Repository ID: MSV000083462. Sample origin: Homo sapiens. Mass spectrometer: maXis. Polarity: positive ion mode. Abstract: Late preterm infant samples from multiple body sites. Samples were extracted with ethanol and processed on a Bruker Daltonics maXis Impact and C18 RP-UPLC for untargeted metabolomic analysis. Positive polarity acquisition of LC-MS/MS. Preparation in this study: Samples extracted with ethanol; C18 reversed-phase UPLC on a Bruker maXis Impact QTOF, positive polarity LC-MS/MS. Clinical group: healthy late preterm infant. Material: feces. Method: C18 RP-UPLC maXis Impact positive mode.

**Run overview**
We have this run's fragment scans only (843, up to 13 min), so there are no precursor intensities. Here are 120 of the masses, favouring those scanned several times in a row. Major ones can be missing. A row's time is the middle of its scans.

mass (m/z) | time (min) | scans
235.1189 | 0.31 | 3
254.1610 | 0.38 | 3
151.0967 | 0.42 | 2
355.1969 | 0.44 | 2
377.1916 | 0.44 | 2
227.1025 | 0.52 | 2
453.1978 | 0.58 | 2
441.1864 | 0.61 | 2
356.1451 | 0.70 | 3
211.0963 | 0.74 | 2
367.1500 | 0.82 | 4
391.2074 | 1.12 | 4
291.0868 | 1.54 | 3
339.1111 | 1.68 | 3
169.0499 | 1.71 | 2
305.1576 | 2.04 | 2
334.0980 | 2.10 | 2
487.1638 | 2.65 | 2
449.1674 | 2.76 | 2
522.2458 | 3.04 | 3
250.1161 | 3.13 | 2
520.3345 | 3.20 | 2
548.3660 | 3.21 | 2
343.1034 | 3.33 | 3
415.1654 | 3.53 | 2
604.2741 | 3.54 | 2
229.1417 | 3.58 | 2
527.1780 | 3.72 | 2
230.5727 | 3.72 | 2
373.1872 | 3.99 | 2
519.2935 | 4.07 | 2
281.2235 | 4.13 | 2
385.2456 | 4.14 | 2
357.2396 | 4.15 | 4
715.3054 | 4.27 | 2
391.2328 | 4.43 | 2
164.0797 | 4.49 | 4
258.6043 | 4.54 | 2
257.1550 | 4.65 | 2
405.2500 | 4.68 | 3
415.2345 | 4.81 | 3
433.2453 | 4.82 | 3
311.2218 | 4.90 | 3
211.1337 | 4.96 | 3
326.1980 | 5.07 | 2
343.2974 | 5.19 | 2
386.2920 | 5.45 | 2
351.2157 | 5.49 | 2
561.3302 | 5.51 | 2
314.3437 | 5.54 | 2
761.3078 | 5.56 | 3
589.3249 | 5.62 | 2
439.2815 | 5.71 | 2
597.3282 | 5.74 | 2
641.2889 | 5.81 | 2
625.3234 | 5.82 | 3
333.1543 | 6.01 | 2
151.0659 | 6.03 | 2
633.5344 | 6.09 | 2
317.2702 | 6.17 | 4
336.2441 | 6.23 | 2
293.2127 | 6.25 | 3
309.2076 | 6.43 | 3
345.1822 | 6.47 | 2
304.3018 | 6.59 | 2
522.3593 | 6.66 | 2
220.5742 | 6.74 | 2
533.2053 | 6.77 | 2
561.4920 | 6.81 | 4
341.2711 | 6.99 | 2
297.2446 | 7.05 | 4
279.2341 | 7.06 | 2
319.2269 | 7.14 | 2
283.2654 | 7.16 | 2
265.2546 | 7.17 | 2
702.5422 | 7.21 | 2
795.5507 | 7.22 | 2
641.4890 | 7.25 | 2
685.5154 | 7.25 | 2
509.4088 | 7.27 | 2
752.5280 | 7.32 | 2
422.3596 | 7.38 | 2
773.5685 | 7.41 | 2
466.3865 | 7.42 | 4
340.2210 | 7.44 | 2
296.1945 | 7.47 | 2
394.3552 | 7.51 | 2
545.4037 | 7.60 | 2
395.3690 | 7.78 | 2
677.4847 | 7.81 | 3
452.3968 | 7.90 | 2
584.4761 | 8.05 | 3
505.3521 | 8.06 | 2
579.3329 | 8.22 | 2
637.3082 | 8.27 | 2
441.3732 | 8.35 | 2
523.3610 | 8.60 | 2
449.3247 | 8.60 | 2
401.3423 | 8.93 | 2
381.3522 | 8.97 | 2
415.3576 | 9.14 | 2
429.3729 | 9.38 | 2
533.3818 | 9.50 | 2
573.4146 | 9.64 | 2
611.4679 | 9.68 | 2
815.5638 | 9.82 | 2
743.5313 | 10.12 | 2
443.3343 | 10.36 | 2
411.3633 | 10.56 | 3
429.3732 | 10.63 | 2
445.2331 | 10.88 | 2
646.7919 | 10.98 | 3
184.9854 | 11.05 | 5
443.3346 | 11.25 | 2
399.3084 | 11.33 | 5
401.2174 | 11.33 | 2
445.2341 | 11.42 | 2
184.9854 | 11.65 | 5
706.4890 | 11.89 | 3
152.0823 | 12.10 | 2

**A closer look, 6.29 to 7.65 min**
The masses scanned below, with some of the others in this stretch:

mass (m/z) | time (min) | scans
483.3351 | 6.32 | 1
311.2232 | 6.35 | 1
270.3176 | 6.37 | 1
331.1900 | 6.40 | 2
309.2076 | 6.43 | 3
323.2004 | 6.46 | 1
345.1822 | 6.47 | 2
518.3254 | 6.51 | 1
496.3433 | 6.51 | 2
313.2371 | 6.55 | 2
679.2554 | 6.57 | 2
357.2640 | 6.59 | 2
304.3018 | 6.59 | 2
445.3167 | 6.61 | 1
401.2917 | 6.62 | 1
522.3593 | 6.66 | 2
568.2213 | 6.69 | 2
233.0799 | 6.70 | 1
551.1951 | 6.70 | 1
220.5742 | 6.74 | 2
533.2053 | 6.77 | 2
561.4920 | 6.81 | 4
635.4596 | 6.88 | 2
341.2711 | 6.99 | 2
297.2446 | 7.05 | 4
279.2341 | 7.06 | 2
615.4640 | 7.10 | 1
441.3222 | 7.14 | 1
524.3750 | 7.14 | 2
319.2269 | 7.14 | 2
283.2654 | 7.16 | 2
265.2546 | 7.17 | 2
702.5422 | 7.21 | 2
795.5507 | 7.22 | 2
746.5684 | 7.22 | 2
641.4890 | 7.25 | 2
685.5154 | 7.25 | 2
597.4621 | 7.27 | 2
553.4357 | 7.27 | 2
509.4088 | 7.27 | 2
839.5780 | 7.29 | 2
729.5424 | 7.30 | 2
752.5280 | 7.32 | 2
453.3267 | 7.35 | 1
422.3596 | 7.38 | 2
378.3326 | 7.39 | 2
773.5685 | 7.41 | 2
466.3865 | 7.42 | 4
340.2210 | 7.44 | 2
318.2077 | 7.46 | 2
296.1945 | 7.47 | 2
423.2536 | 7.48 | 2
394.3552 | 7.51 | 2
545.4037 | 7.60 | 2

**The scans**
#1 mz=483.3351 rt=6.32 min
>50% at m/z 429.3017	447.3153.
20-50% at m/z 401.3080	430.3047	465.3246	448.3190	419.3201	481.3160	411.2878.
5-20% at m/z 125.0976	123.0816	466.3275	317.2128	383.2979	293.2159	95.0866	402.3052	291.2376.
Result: The ion is C27H47O7+. A better scan would help confirm this.
Assigned peaks: 465.3246 C27H45O6+ (H2O lost); 447.3153 C27H43O5+ (2 H2O lost); 429.3017 C27H41O4+ (3 H2O lost); 419.3201 C26H43O4+ (CH2O2 + H2O lost); 411.2878 C27H39O3+; 401.3080 C26H41O3+; 383.2979 C26H39O2+; 125.0976 C8H13O+; 123.0816 C8H11O+; 95.0866 C7H11+

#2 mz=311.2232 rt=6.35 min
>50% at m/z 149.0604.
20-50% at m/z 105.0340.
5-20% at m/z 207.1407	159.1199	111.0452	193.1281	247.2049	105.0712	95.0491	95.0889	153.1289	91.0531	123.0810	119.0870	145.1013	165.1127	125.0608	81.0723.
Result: Ion formula probably C18H31O4+.
Assigned peaks: 247.2049 C17H27O+ (CH2O2 + H2O lost); 207.1407 C13H19O2+; 165.1127 C7H17O4+; 153.1289 C10H17O+; 149.0604 C9H9O2+; 145.1013 C11H13+; 125.0608 C7H9O2+; 123.0810 C8H11O+; 119.0870 C9H11+; 111.0452 C6H7O2+; 105.0712 C8H9+; 105.0340 C7H5O+; 95.0491 C6H7O+; 91.0531 C7H7+

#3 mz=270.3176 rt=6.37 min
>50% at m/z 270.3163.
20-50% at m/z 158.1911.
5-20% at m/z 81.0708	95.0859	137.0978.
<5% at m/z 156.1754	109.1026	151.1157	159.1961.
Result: Ion formula probably C18H40N+. Likely class: Organonitrogen compounds. May be an in-source fragment.
Assigned peaks: 270.3163 C18H40N+ (precursor); 158.1911 C10H24N+; 156.1754 C10H22N+

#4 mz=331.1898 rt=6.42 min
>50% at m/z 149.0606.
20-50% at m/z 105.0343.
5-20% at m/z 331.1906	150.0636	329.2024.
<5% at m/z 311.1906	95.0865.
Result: [M+Na]+ of C18H28O4; best candidate, uncertain: 2-(2-heptoxyethoxy)ethyl benzoate, CCCCCCCOCCOCCOC(=O)c1ccccc1.
Ranked candidates for C18H28O4 [M+Na]+: 2-(2-heptoxyethoxy)ethyl benzoate, CCCCCCCOCCOCCOC(=O)c1ccccc1 0.57; not listed 0.43
Assigned peaks: 331.1906 C18H28NaO4+ (precursor); 149.0606 C9H9O2+; 105.0343 C7H5O+

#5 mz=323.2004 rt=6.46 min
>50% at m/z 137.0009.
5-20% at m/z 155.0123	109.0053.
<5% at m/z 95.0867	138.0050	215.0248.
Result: [M+H]+ of C15H31O5P, probably butyl 3-dibutoxyphosphorylpropanoate, CCCCOC(=O)CCP(=O)(OCCCC)OCCCC.
Ranked candidates for C15H31O5P [M+H]+: butyl 3-dibutoxyphosphorylpropanoate, CCCCOC(=O)CCP(=O)(OCCCC)OCCCC 0.71; not listed 0.29
Assigned peaks: 137.0009 C3H6O4P+; 109.0053 C2H6O3P+

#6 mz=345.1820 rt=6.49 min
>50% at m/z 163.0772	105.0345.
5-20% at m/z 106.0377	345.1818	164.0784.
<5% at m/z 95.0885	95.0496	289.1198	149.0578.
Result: Appears at about the same time as scan 5, and the two masses fit one molecule, C15H31O5P, as [M+H]+ there and [M+Na]+ here. So this ion is probably C15H31NaO5P+.
Ranked candidates for C15H31O5P [M+Na]+: butyl 3-dibutoxyphosphorylpropanoate, CCCCOC(=O)CCP(=O)(OCCCC)OCCCC 0.33; butyl 2-dibutoxyphosphorylpropanoate, CCCCOC(=O)C(C)P(=O)(OCCCC)OCCCC 0.05; not listed 0.62
Assigned peaks: 345.1818 C15H31NaO5P+ (precursor); 289.1198 C11H23NaO5P+ (C4H8 lost); 163.0772 C10H11O2+; 105.0345 C7H5O+; 95.0496 C6H7O+

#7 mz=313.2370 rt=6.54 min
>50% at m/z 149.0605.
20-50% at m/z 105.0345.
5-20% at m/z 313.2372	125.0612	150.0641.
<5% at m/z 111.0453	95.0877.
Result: Ion formula probably C18H33O4+. This spectrum alone may not be enough to confirm it.
Assigned peaks: 313.2372 C18H33O4+ (precursor); 149.0605 C9H9O2+; 125.0612 C7H9O2+; 105.0345 C7H5O+

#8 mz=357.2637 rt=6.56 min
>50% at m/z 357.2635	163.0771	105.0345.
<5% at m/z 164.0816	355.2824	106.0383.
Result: Ranked ion formulas (unconfirmed): C20H37O5+, score 0.70. Top candidate: [M+H]+ of C20H36O5. Under C20H37O5+: peaks explained: 163.0771 C10H11O2+, 105.0345 C7H5O+.

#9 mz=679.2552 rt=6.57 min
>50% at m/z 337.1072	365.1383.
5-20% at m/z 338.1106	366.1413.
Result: Ion C38H40NaO10+, likely [2M+Na]+ of C19H20O5; structure open. This ion alone may not settle the call.

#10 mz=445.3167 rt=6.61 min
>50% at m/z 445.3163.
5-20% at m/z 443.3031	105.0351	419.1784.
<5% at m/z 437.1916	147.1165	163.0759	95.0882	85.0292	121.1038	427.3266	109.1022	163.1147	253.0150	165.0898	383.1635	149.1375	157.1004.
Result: Ion formula probably C22H46NaO7+. This ion alone may not settle the call.

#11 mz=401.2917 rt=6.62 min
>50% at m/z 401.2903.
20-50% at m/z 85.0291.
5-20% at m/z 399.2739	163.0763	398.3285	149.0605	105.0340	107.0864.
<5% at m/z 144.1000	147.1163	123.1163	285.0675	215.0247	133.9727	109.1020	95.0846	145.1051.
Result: Low-mass fragments fit 109.1020 C8H13+, 107.0864 C8H11+, 85.0291 C4H5O2+. Ranked ion formulas (unconfirmed): C23H37N4O2+, score 0.10.

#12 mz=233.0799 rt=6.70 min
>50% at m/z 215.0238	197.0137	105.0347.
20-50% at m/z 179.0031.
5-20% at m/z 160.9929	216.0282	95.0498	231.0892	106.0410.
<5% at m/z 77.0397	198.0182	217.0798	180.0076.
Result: The ion is C11H14NaO4+. This ion alone may not settle the call. Much of the strong signal is not assigned to this ion.

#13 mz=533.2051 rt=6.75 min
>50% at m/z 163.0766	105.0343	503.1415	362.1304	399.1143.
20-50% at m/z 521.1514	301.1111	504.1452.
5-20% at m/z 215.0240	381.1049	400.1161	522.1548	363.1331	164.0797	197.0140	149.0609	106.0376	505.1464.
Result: Ion formula probably C26H26FN8O4+. This spectrum alone may not be enough to confirm it.
Ranked candidates for C26H25FN8O4 [M+H]+: C#CCN(Cc1cc2c(=O)[nH]c(C)nc2cc1C)c1ccc(C(=O)NC(CCc2nn[nH]n2)C(=O)O)c(F)c1 0.50; not listed 0.50

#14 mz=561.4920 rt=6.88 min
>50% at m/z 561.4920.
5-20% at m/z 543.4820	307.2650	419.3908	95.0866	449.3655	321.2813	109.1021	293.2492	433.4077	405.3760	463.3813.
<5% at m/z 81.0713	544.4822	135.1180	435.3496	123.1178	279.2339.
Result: The ion is C36H65O4+.
Assigned peaks: 561.4920 C36H65O4+ (precursor); 543.4820 C36H63O3+ (H2O lost); 463.3813 C29H51O4+ (C7H14 lost); 449.3655 C28H49O4+; 435.3496 C27H47O4+; 433.4077 C29H53O2+; 419.3908 C28H51O2+; 405.3760 C27H49O2+; 321.2813 C21H37O2+; 307.2650 C20H35O2+; 293.2492 C19H33O2+; 279.2339 C18H31O2+; 135.1180 C10H15+; 123.1178 C9H15+; 109.1021 C8H13+; 95.0866 C7H11+; 81.0713 C6H9+

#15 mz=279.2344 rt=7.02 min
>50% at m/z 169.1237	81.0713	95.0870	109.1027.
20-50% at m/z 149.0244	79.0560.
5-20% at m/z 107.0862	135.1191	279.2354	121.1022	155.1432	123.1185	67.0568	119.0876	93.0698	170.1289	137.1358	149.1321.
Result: The ion is C18H31O2+.
Assigned peaks: 279.2354 C18H31O2+ (precursor); 169.1237 C10H17O2+; 155.1432 C10H19O+; 149.1321 C11H17+; 123.1185 C9H15+; 121.1022 C9H13+; 119.0876 C9H11+; 109.1027 C8H13+; 107.0862 C8H11+; 95.0870 C7H11+; 93.0698 C7H9+; 81.0713 C6H9+; 79.0560 C6H7+

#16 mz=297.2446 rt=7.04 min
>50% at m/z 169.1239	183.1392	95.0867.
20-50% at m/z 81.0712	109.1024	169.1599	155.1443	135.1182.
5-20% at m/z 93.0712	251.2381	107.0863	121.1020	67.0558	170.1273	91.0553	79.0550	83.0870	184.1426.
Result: The ion is C18H33O3+.
Assigned peaks: 251.2381 C17H31O+ (CH2O2 lost); 183.1392 C11H19O2+; 169.1599 C11H21O+; 169.1239 C10H17O2+; 155.1443 C10H19O+; 135.1182 C10H15+; 121.1020 C9H13+; 109.1024 C8H13+; 107.0863 C8H11+; 95.0867 C7H11+; 93.0712 C7H9+; 91.0553 C7H7+; 83.0870 C6H11+; 81.0712 C6H9+; 79.0550 C6H7+; 67.0558 C5H7+

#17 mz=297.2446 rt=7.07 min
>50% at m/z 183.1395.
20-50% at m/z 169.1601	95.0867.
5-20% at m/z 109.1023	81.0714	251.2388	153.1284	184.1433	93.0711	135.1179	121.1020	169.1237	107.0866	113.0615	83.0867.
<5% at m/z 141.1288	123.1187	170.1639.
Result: The ion is C18H33O3+.
Assigned peaks: 251.2388 C17H31O+ (CH2O2 lost); 183.1395 C11H19O2+; 169.1601 C11H21O+; 169.1237 C10H17O2+; 153.1284 C10H17O+; 141.1288 C9H17O+; 135.1179 C10H15+; 123.1187 C9H15+; 121.1020 C9H13+; 113.0615 C6H9O2+; 109.1023 C8H13+; 107.0866 C8H11+; 95.0867 C7H11+; 93.0711 C7H9+; 83.0867 C6H11+; 81.0714 C6H9+

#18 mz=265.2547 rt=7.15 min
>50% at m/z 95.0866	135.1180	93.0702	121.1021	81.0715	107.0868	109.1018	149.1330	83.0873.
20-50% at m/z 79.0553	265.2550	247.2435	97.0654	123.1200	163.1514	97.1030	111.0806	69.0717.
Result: The ion is C18H33O+.
Assigned peaks: 265.2550 C18H33O+ (precursor); 247.2435 C18H31+ (H2O lost); 149.1330 C11H17+; 135.1180 C10H15+; 121.1021 C9H13+; 111.0806 C7H11O+; 109.1018 C8H13+; 107.0868 C8H11+; 97.1030 C7H13+; 97.0654 C6H9O+; 95.0866 C7H11+; 93.0702 C7H9+; 83.0873 C6H11+; 81.0715 C6H9+; 79.0553 C6H7+; 69.0717 C5H9+

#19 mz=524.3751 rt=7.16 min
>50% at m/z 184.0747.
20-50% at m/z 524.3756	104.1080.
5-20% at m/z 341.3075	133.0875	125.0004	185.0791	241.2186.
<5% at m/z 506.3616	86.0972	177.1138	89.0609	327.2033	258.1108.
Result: Lipid: LPC 18:0 (C26H54NO7P, [M+H]+).
Assigned peaks: 524.3756 C26H55NO7P+ (precursor); 506.3616 C26H53NO6P+ (H2O lost); 341.3075 C21H41O3+; 241.2186 C15H29O2+; 125.0004 C2H6O4P+; 104.1080 C5H14NO+; 86.0972 C5H12N+

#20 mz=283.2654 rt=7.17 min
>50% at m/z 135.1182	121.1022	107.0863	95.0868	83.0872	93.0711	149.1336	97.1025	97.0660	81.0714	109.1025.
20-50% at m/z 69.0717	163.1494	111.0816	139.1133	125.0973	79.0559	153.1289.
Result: The ion is C18H35O2+. Likely class: Fatty Acyls.
Assigned peaks: 153.1289 C10H17O+; 149.1336 C11H17+; 139.1133 C9H15O+; 135.1182 C10H15+; 125.0973 C8H13O+; 121.1022 C9H13+; 111.0816 C7H11O+; 109.1025 C8H13+; 107.0863 C8H11+; 97.1025 C7H13+; 97.0660 C6H9O+; 95.0868 C7H11+; 93.0711 C7H9+; 83.0872 C6H11+; 81.0714 C6H9+; 79.0559 C6H7+; 69.0717 C5H9+

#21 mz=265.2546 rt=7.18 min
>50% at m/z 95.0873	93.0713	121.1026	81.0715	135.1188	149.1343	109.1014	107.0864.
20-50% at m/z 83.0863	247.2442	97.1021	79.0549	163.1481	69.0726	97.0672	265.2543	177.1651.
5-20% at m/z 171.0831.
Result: The ion is best explained as C18H33O+.
Assigned peaks: 265.2543 C18H33O+ (precursor); 247.2442 C18H31+ (H2O lost); 177.1651 C13H21+ (C5H12O lost); 163.1481 C12H19+; 149.1343 C11H17+; 135.1188 C10H15+; 121.1026 C9H13+; 109.1014 C8H13+; 107.0864 C8H11+; 97.1021 C7H13+; 95.0873 C7H11+; 93.0713 C7H9+; 83.0863 C6H11+; 81.0715 C6H9+; 79.0549 C6H7+

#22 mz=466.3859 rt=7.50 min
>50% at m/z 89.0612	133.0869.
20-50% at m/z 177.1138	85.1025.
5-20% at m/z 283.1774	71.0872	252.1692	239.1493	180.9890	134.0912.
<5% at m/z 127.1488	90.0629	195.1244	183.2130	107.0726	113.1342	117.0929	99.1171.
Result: Low-mass fragments fit 89.0612 C4H9O2+, 85.1025 C6H13+, 71.0872 C5H11+. Commonly read as 89.0612 (polyethylene glycol unit), though other structures fit.

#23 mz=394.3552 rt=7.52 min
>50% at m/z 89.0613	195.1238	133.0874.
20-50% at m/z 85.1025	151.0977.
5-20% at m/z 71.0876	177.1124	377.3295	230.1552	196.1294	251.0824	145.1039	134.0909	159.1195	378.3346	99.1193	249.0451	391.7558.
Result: Tentatively 2-[2-[2-(2-tridecoxyethoxy)ethoxy]ethoxy]ethanol, CCCCCCCCCCCCCOCCOCCOCCOCCO or a related isomer (C21H44O5, [M+NH4]+).
Assigned peaks: 377.3295 C21H45O5+ (NH3 lost); 195.1238 C8H19O5+; 151.0977 C6H15O4+; 85.1025 C6H13+

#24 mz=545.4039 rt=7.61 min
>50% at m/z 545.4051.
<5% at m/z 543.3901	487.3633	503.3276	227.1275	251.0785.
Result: Ion formula probably C28H58NaO8+. This ion alone may not settle the call.

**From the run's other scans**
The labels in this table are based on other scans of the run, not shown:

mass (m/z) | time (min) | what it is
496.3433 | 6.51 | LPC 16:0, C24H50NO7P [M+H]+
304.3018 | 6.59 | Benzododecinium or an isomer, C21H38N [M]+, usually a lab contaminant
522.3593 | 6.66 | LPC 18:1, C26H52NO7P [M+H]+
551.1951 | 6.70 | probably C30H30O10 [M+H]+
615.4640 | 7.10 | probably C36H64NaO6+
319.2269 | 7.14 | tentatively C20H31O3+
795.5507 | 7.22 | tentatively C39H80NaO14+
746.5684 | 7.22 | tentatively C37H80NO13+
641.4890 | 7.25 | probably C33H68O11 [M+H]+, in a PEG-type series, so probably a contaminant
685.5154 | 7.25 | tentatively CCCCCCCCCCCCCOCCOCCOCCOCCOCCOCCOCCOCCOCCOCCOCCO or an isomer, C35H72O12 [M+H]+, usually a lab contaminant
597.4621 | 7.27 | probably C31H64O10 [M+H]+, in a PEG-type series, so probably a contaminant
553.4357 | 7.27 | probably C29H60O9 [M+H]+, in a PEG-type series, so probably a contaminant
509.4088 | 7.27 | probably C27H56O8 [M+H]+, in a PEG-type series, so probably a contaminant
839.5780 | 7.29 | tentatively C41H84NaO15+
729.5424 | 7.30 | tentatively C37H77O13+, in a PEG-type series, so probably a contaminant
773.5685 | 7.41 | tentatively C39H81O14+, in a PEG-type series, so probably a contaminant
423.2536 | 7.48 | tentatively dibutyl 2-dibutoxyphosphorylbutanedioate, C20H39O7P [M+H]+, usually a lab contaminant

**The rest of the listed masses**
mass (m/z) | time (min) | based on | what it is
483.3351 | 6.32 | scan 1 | probably C27H47O7+
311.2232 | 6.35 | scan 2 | tentatively C18H31O4+
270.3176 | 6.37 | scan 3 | tentatively C18H40N+
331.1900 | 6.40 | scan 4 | tentatively 2-(2-heptoxyethoxy)ethyl benzoate, C18H28O4 [M+Na]+, usually a lab contaminant
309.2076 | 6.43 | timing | probably [M+H]+ of the molecule that gives 331.1900 (tentatively 2-(2-heptoxyethoxy)ethyl benzoate), usually a lab contaminant
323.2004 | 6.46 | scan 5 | likely butyl 3-dibutoxyphosphorylpropanoate, C15H31O5P [M+H]+, usually a lab contaminant
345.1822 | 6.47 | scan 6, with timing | probably [M+Na]+ of the molecule that gives 323.2004 (likely butyl 3-dibutoxyphosphorylpropanoate), usually a lab contaminant
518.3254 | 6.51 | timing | probably [M+Na]+ of the molecule that gives 496.3433 (LPC 16:0)
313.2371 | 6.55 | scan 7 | tentatively C18H33O4+
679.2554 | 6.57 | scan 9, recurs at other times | probably C19H20O5 [2M+Na]+ (perhaps background, or a peak's tail)
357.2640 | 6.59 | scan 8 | unknown
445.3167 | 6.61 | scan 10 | tentatively C22H46NaO7+
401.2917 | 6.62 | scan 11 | unknown
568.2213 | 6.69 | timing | probably [M+NH4]+ of the molecule that gives 551.1951 (C30H30O10)
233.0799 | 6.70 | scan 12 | probably C11H14NaO4+ (the spectrum may be mixed)
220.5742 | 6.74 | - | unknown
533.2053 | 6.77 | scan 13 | tentatively C26H26FN8O4+
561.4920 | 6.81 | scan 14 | C36H65O4+
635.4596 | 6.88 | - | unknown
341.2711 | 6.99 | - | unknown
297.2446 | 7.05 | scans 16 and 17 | C18H33O3+
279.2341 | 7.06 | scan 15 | C18H31O2+
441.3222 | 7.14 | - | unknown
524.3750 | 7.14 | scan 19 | LPC 18:0, C26H54NO7P [M+H]+
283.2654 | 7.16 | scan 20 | C18H35O2+
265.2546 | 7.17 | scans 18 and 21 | C18H33O+
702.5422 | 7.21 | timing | probably [M+NH4]+ of the molecule that gives 685.5154 (C35H72O12), usually a lab contaminant
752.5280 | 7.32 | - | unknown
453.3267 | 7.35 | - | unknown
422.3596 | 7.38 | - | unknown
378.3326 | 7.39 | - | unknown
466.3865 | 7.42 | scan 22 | unknown
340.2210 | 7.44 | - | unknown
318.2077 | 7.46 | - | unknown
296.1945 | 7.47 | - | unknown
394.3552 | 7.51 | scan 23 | tentatively 2-[2-[2-(2-tridecoxyethoxy)ethoxy]ethoxy]ethanol or an isomer, C21H44O5 [M+NH4]+, usually a lab contaminant
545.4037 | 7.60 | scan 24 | tentatively C28H58NaO8+

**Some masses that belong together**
- At 6.40 min, 2 masses probably come from one molecule, tentatively 2-(2-heptoxyethoxy)ethyl benzoate (C18H28O4), usually a lab contaminant: 331.1900 [M+Na]+ and 309.2076 [M+H]+.
- At 6.46 min, 2 masses probably come from one molecule, likely butyl 3-dibutoxyphosphorylpropanoate (C15H31O5P), usually a lab contaminant: 323.2004 [M+H]+ and 345.1822 [M+Na]+.
- At 6.51 min, 2 masses probably come from one molecule, LPC 16:0 (C24H50NO7P): 496.3433 [M+H]+ and 518.3254 [M+Na]+.
- At 6.70 min, 2 masses probably come from one molecule, C30H30O10: 551.1951 [M+H]+ and 568.2213 [M+NH4]+.
- At 7.25 min, 2 masses probably come from one molecule, tentatively CCCCCCCCCCCCCOCCOCCOCCOCCOCCOCCOCCOCCOCCOCCOCCO or an isomer (C35H72O12), usually a lab contaminant: 685.5154 [M+H]+ and 702.5422 [M+NH4]+.